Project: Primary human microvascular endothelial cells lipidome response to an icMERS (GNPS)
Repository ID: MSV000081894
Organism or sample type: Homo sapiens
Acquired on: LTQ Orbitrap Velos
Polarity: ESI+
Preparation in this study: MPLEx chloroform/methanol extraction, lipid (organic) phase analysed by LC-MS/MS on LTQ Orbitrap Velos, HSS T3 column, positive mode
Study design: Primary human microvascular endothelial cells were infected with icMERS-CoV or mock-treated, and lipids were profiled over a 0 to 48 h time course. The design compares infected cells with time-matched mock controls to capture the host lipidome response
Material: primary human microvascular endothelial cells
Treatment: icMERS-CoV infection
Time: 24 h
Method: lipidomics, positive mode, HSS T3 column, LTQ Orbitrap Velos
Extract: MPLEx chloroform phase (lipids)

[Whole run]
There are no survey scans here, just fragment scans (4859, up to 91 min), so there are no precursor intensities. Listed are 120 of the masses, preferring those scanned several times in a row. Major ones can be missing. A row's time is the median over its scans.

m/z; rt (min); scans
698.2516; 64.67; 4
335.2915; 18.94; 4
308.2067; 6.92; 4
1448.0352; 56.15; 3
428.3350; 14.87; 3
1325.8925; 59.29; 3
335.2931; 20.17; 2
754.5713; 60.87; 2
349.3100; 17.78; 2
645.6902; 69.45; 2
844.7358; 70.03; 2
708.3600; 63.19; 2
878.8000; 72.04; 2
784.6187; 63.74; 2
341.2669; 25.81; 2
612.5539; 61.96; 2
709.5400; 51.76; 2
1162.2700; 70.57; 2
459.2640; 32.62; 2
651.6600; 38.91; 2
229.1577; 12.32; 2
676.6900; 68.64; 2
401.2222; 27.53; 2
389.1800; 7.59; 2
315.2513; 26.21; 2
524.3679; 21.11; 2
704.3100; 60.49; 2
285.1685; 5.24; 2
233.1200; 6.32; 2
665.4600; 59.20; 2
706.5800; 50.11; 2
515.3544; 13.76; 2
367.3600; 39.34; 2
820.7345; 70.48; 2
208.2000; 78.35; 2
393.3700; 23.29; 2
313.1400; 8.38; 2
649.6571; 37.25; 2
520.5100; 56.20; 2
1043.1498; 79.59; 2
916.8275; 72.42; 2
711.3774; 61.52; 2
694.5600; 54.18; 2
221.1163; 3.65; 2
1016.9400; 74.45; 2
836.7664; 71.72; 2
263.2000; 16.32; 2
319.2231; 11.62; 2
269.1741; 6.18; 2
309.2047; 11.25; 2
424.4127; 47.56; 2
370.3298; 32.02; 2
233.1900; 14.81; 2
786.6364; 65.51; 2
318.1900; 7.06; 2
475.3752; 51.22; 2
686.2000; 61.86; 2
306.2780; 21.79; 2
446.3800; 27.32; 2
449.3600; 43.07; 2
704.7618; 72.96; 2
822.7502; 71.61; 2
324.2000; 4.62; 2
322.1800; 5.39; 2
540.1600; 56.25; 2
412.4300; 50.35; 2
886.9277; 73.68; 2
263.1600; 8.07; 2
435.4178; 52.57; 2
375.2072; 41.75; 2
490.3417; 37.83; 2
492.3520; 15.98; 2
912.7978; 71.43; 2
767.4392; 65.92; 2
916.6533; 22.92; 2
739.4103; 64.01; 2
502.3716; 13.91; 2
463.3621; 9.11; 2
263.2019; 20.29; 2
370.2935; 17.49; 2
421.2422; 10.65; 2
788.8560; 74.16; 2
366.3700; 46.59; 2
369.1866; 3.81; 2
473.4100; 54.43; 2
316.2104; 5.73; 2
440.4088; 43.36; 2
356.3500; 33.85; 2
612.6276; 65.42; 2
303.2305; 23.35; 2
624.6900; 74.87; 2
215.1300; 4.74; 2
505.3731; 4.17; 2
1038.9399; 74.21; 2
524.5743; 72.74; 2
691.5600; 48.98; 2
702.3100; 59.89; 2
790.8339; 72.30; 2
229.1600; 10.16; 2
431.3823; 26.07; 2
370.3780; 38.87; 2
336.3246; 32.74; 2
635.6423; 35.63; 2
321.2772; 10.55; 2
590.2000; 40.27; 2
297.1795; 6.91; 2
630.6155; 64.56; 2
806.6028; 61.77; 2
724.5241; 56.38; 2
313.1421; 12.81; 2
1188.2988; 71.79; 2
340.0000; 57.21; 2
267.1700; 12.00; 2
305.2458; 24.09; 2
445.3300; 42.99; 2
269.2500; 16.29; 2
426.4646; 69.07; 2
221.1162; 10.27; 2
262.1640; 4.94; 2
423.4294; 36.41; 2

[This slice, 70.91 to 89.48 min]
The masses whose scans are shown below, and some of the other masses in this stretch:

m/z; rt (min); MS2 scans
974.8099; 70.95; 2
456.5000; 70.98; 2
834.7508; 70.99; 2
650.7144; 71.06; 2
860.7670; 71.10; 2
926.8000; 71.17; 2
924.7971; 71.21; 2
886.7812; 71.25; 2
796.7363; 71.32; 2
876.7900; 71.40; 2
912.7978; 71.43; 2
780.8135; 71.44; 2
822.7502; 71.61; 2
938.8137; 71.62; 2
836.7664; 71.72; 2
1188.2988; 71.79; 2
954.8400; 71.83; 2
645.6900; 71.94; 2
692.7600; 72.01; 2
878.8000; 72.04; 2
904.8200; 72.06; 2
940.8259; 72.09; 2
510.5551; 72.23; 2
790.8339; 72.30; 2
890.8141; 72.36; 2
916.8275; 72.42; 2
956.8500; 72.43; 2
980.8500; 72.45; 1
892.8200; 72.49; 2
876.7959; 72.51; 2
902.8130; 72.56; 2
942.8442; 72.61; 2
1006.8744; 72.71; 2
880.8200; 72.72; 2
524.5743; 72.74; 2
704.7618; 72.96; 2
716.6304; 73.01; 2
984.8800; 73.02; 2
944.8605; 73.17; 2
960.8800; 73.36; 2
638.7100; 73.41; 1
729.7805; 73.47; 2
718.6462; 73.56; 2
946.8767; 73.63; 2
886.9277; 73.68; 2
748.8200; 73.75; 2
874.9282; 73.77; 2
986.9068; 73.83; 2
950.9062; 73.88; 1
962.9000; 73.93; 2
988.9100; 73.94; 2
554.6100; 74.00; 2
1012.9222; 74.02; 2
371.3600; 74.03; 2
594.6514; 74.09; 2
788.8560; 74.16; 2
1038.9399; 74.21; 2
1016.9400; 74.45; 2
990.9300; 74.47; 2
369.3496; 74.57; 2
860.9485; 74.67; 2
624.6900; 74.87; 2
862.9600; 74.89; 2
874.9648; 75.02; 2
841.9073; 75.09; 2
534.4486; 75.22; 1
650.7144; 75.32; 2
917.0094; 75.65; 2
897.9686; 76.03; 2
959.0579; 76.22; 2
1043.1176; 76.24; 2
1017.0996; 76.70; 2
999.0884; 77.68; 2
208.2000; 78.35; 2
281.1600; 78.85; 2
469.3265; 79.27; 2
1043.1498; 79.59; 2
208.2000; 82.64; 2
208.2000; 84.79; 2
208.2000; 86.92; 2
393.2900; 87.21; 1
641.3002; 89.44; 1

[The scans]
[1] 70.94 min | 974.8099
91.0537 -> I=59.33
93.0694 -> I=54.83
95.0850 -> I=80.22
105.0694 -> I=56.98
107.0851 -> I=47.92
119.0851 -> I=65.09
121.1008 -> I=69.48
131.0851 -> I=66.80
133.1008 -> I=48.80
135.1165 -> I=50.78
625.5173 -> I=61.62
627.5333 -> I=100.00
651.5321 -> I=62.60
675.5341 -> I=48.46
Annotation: triacylglycerol; TG 60:9; C63H104O6; [M+NH4]+.
Fragment ions: 675.5341 C45H71O4+; 651.5321 C43H71O4+; 627.5333 C41H71O4+; 625.5173 C41H69O4+; 135.1165 C10H15+; 133.1008 C10H13+; 131.0851 C10H11+; 121.1008 C9H13+; 119.0851 C9H11+; 107.0851 C8H11+; 105.0694 C8H9+; 95.0850 C7H11+; 93.0694 C7H9+; 91.0537 C7H7+

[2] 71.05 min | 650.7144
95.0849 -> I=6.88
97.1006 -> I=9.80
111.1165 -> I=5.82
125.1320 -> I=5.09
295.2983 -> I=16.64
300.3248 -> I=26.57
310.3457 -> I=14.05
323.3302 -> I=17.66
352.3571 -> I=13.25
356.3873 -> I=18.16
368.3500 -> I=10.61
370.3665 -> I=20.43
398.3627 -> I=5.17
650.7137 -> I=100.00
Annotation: Small ions: 125.1320 C9H17+, 111.1165 C8H15+, 97.1006 C7H13+, 95.0849 C7H11+.

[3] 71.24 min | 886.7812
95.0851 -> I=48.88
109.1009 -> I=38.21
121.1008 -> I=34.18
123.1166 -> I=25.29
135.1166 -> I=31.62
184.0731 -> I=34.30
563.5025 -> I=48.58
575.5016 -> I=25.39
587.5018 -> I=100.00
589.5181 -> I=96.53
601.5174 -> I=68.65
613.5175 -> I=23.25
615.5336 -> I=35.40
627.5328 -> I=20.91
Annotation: Level 3: TG 53:4 | C56H100O6 | [M+NH4]+. Sum composition; the individual chains are not resolved.
Fragment ions: 627.5328 C41H71O4+; 615.5336 C40H71O4+; 613.5175 C40H69O4+; 601.5174 C39H69O4+; 589.5181 C38H69O4+; 587.5018 C38H67O4+; 575.5016 C37H67O4+; 563.5025 C36H67O4+; 135.1166 C10H15+; 123.1166 C9H15+; 121.1008 C9H13+; 109.1009 C8H13+; 95.0851 C7H11+

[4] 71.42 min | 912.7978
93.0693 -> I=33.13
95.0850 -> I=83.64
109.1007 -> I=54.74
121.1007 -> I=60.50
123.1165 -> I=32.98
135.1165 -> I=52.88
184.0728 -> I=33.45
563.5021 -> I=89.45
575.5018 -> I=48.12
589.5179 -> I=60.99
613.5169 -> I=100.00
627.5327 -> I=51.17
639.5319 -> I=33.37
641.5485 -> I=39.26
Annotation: triacylglycerol; TG 55:5; C58H102O6; [M+NH4]+. Only the total of carbons and double bonds is known.
Fragment ions: 641.5485 C42H73O4+; 639.5319 C42H71O4+; 627.5327 C41H71O4+; 613.5169 C40H69O4+; 589.5179 C38H69O4+; 575.5018 C37H67O4+; 563.5021 C36H67O4+; 135.1165 C10H15+; 123.1165 C9H15+; 121.1007 C9H13+; 109.1007 C8H13+; 95.0850 C7H11+; 93.0693 C7H9+

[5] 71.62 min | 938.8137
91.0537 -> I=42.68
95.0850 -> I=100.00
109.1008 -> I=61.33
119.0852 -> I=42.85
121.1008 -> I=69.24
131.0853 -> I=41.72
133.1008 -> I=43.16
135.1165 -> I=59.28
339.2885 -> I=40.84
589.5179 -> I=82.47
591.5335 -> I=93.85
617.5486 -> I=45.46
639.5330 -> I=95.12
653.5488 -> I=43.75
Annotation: triacylglycerol; TG 57:6; C60H104O6; [M+NH4]+. Only the total of carbons and double bonds is known.
Fragment ions: 653.5488 C43H73O4+; 639.5330 C42H71O4+; 617.5486 C40H73O4+; 591.5335 C38H71O4+; 589.5179 C38H69O4+; 339.2885 C21H39O3+; 135.1165 C10H15+; 133.1008 C10H13+; 131.0853 C10H11+; 121.1008 C9H13+; 119.0852 C9H11+; 109.1008 C8H13+; 95.0850 C7H11+; 91.0537 C7H7+

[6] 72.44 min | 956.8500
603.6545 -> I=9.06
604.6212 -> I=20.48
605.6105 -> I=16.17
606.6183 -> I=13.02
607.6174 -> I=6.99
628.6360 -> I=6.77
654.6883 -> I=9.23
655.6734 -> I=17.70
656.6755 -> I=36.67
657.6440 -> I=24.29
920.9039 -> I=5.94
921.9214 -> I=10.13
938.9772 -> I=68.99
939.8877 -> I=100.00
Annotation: Tentative composition C61H112NO6+. What was isolated is the M+2 isotope of that ion.

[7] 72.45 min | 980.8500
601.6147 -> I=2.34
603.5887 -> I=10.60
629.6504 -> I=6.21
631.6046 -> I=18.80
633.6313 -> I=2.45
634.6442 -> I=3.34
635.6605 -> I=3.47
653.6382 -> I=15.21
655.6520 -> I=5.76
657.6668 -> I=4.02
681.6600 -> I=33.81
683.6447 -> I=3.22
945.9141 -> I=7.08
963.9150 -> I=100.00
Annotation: Tentative composition C63H112NO6+. What was isolated is the M+2 isotope of that ion.

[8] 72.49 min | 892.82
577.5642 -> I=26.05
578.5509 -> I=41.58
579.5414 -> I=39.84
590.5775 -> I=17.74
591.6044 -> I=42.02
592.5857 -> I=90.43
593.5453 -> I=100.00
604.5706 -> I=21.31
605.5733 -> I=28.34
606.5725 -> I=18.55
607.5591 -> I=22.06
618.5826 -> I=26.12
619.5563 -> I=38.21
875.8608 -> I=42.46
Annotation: Tentative composition C56H108NO6+. What was isolated is the M+2 isotope of that ion.

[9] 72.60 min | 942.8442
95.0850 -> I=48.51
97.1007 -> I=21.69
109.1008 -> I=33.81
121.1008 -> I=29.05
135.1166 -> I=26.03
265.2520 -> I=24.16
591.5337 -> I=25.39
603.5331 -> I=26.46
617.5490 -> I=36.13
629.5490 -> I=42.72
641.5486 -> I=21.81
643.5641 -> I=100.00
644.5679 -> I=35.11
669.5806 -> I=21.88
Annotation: Level 3: TG 57:4 | C60H108O6 | [M+NH4]+.
Fragment ions: 669.5806 C44H77O4+; 643.5641 C42H75O4+; 641.5486 C42H73O4+; 629.5490 C41H73O4+; 617.5490 C40H73O4+; 603.5331 C39H71O4+; 591.5337 C38H71O4+; 265.2520 C18H33O+; 135.1166 C10H15+; 121.1008 C9H13+; 109.1008 C8H13+; 97.1007 C7H13+; 95.0850 C7H11+

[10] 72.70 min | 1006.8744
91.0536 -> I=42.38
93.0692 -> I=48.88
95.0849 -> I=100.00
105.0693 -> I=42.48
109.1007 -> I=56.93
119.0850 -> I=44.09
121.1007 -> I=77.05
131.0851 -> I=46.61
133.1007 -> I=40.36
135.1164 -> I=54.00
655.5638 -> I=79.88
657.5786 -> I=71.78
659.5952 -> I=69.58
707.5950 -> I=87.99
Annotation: [M+NH4]+ of TG 62:7, C65H112O6 (rule-based lipid annotation). Only the total of carbons and double bonds is known.
Fragment ions: 707.5950 C47H79O4+; 659.5952 C43H79O4+; 657.5786 C43H77O4+; 655.5638 C43H75O4+; 135.1164 C10H15+; 133.1007 C10H13+; 131.0851 C10H11+; 121.1007 C9H13+; 119.0850 C9H11+; 109.1007 C8H13+; 105.0693 C8H9+; 95.0849 C7H11+; 93.0692 C7H9+; 91.0536 C7H7+

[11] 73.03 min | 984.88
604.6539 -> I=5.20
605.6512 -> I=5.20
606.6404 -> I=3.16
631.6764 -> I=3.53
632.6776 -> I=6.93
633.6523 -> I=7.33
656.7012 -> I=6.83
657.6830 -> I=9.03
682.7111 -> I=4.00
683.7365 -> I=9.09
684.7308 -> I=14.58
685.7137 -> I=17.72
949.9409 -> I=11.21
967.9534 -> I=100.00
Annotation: Tentative composition C63H116NO6+. What was isolated is the M+2 isotope of that ion.

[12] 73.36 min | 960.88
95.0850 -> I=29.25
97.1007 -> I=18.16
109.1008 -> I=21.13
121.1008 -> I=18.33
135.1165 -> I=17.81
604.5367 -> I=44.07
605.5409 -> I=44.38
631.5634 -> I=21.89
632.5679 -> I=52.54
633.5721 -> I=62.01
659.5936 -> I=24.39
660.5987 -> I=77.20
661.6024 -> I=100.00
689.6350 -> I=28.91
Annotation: Ion formula C61H116NO6+; adduct and structure open. What was isolated is the M+2 isotope of that ion.

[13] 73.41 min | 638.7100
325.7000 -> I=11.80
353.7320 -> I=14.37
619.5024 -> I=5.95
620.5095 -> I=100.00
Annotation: Reads as inorganic or metal-containing ion.

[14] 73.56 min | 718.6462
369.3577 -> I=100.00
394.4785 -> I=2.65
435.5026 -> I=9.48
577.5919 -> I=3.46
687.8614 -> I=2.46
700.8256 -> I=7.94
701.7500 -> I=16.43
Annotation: No confident match or formula.

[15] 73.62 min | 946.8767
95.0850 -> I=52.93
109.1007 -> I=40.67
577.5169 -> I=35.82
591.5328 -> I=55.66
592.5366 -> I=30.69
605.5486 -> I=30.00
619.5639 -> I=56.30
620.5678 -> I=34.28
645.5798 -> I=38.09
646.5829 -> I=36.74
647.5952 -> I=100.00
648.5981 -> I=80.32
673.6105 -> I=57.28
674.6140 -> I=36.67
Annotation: [M+NH4]+ of TG 57:2, C60H112O6 (rule-based lipid annotation). Sum composition; the individual chains are not resolved.
Fragment ions: 673.6105 C44H81O4+; 647.5952 C42H79O4+; 645.5798 C42H77O4+; 619.5639 C40H75O4+; 605.5486 C39H73O4+; 591.5328 C38H71O4+; 577.5169 C37H69O4+; 109.1007 C8H13+; 95.0850 C7H11+

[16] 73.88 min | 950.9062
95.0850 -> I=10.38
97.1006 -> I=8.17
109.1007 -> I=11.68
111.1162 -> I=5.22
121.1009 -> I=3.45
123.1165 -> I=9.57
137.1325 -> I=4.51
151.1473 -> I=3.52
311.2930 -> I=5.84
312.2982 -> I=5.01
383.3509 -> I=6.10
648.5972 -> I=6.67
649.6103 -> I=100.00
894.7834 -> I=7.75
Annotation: Small ions: 123.1165 C9H15+, 111.1162 C8H15+, 109.1007 C8H13+, 97.1006 C7H13+, 95.0850 C7H11+.

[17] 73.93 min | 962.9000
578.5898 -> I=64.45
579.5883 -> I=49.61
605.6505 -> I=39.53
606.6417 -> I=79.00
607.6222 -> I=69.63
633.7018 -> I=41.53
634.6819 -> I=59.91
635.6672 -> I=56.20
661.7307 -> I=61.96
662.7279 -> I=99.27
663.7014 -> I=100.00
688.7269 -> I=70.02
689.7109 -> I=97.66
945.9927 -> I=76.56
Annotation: Tentative composition C61H118NO6+. What was isolated is the M+2 isotope of that ion.

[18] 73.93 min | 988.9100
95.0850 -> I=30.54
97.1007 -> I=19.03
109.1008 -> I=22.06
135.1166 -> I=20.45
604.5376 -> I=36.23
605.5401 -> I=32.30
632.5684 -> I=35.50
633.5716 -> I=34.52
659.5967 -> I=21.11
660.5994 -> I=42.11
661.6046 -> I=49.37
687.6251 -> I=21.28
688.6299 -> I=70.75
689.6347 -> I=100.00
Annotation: Tentative composition C63H120NO6+. What was isolated is the M+2 isotope of that ion.

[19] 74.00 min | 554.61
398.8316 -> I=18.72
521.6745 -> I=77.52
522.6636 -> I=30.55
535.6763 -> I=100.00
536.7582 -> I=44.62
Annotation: Reads as inorganic or metal-containing ion.

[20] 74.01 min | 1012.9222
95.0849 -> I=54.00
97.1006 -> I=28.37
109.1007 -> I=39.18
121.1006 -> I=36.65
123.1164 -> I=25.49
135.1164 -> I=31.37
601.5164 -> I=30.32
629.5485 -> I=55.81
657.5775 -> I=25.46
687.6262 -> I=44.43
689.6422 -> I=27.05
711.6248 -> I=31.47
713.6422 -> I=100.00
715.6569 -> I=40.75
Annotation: Level 3: TG 62:4 | C65H118O6 | [M+NH4]+.
Fragment ions: 715.6569 C47H87O4+; 713.6422 C47H85O4+; 711.6248 C47H83O4+; 689.6422 C45H85O4+; 687.6262 C45H83O4+; 657.5775 C43H77O4+; 629.5485 C41H73O4+; 601.5164 C39H69O4+; 135.1164 C10H15+; 123.1164 C9H15+; 121.1006 C9H13+; 109.1007 C8H13+; 97.1006 C7H13+; 95.0849 C7H11+

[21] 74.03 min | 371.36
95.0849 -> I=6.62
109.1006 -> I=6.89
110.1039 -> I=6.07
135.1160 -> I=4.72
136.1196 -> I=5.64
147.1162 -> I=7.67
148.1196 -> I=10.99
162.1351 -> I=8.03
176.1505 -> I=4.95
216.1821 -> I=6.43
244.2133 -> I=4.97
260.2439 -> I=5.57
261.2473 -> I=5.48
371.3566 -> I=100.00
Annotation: Small ions: 147.1162 C11H15+, 135.1160 C10H15+, 109.1006 C8H13+, 95.0849 C7H11+.

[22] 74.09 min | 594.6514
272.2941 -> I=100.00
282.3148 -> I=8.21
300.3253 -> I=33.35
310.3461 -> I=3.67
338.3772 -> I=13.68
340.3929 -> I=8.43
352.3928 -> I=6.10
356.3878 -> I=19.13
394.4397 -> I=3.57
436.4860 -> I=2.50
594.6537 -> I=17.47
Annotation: No confident match or formula.

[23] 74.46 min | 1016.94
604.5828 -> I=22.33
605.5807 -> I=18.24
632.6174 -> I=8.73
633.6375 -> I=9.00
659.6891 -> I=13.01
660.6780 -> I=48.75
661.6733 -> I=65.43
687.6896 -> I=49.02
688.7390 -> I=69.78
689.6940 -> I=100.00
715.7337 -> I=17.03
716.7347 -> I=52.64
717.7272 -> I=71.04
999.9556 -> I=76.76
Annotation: Tentative composition C65H124NO6+. What was isolated is the M+2 isotope of that ion.

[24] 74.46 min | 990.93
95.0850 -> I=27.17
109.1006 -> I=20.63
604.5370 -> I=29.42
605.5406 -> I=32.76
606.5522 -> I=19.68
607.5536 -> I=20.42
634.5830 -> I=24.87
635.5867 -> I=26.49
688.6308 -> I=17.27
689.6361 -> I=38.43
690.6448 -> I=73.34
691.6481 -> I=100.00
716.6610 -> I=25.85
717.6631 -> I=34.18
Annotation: Tentative composition C63H122NO6+. What was isolated is the M+2 isotope of that ion.

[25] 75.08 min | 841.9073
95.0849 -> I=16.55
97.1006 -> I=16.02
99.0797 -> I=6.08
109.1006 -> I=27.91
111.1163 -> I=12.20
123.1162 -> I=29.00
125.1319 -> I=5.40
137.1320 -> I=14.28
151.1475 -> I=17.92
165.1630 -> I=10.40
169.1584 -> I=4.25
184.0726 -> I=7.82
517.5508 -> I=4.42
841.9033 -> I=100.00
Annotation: Small ions: 169.1584 C11H21O+, 165.1630 C12H21+, 151.1475 C11H19+, 137.1320 C10H17+, 125.1319 C9H17+, 123.1162 C9H15+, 111.1163 C8H15+, 109.1006 C8H13+, 97.1006 C7H13+, 95.0849 C7H11+.

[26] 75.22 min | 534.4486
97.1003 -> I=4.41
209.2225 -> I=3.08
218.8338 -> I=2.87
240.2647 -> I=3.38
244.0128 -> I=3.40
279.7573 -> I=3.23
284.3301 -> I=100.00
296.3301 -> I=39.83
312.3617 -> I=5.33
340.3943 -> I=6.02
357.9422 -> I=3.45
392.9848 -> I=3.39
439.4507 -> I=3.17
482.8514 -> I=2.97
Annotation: No confident match or formula.

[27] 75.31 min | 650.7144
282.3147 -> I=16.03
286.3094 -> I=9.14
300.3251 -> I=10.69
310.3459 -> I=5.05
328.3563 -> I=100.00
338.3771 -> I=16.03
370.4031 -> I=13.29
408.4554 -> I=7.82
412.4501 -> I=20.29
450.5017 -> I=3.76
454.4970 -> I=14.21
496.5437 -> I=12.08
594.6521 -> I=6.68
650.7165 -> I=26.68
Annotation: No confident match or formula.

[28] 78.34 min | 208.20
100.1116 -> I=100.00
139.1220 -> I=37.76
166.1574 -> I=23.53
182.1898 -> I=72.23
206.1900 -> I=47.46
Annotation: Unknown.

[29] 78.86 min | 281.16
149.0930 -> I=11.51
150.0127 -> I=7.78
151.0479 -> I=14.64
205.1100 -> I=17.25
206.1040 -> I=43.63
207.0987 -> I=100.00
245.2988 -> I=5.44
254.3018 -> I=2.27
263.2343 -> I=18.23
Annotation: Not annotated.

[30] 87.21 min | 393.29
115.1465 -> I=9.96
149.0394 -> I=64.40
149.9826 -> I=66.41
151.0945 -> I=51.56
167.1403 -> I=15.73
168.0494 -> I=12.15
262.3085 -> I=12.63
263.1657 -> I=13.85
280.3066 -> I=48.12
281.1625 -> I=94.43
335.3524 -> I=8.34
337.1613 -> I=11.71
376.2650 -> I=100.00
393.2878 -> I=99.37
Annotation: Unknown.

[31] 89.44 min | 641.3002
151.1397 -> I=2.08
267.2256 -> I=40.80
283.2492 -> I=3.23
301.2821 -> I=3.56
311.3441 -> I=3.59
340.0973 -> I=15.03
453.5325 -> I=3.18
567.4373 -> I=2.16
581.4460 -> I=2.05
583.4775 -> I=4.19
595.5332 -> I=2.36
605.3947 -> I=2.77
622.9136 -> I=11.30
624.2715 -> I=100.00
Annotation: Not annotated.

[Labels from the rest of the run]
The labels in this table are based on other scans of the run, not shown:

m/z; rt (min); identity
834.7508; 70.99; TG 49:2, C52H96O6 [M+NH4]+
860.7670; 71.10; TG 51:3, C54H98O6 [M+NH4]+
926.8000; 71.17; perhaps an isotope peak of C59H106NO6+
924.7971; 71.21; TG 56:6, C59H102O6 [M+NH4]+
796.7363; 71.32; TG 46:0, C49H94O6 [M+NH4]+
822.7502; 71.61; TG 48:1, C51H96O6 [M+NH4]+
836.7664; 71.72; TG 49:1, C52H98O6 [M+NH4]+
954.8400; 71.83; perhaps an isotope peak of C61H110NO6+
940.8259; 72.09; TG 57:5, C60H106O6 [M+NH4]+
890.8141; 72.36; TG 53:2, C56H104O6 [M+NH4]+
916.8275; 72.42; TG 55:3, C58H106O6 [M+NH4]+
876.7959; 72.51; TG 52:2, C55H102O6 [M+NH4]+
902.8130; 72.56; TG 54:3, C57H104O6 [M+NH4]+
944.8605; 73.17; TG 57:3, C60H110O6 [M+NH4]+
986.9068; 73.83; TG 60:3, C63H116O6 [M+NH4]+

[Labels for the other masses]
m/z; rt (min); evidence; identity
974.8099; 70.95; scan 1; TG 60:9, C63H104O6 [M+NH4]+
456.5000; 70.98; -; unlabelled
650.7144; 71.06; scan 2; unlabelled
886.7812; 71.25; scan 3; TG 53:4, C56H100O6 [M+NH4]+
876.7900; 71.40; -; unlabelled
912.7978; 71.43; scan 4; TG 55:5, C58H102O6 [M+NH4]+
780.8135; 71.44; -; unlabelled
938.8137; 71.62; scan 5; TG 57:6, C60H104O6 [M+NH4]+
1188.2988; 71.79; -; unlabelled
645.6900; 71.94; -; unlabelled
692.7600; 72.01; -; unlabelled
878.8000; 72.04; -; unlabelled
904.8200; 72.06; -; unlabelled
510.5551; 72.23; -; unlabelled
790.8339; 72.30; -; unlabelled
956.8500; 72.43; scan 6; perhaps an isotope peak of C61H112NO6+
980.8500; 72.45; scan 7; perhaps an isotope peak of C63H112NO6+
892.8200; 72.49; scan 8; perhaps an isotope peak of C56H108NO6+
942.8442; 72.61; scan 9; TG 57:4, C60H108O6 [M+NH4]+
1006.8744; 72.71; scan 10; TG 62:7, C65H112O6 [M+NH4]+
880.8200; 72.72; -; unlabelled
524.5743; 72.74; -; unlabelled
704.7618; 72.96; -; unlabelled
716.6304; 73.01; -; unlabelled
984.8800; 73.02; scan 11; perhaps an isotope peak of C63H116NO6+
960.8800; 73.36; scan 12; perhaps an isotope peak of C61H116NO6+
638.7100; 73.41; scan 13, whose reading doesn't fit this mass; unlabelled
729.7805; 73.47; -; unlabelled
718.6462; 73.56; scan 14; unlabelled
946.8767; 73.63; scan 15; TG 57:2, C60H112O6 [M+NH4]+
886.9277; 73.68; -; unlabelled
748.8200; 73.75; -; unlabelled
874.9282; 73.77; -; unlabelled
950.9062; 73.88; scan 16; unlabelled
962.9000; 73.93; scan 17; perhaps an isotope peak of C61H118NO6+
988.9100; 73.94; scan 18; perhaps an isotope peak of C63H120NO6+
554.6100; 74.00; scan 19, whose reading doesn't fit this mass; unlabelled
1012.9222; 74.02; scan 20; TG 62:4, C65H118O6 [M+NH4]+
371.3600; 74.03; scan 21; unlabelled
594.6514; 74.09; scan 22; unlabelled
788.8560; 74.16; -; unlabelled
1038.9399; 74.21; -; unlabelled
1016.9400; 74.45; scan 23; perhaps an isotope peak of C65H124NO6+
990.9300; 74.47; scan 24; perhaps an isotope peak of C63H122NO6+
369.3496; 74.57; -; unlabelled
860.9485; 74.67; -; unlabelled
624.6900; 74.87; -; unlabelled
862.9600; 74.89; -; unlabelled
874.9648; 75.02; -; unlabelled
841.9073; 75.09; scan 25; unlabelled
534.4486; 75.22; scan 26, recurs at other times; unlabelled (perhaps background, or a peak's tail)
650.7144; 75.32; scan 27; unlabelled
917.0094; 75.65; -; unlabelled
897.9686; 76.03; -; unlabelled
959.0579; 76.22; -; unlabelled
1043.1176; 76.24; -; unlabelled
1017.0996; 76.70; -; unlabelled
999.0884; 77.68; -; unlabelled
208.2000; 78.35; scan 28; unlabelled
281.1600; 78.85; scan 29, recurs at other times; unlabelled (perhaps background, or a peak's tail)
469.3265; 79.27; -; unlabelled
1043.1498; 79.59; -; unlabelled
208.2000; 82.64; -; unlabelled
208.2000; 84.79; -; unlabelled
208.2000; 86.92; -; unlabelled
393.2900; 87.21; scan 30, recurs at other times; unlabelled (perhaps background, or a peak's tail)
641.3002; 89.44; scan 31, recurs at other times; unlabelled (perhaps background, or a peak's tail)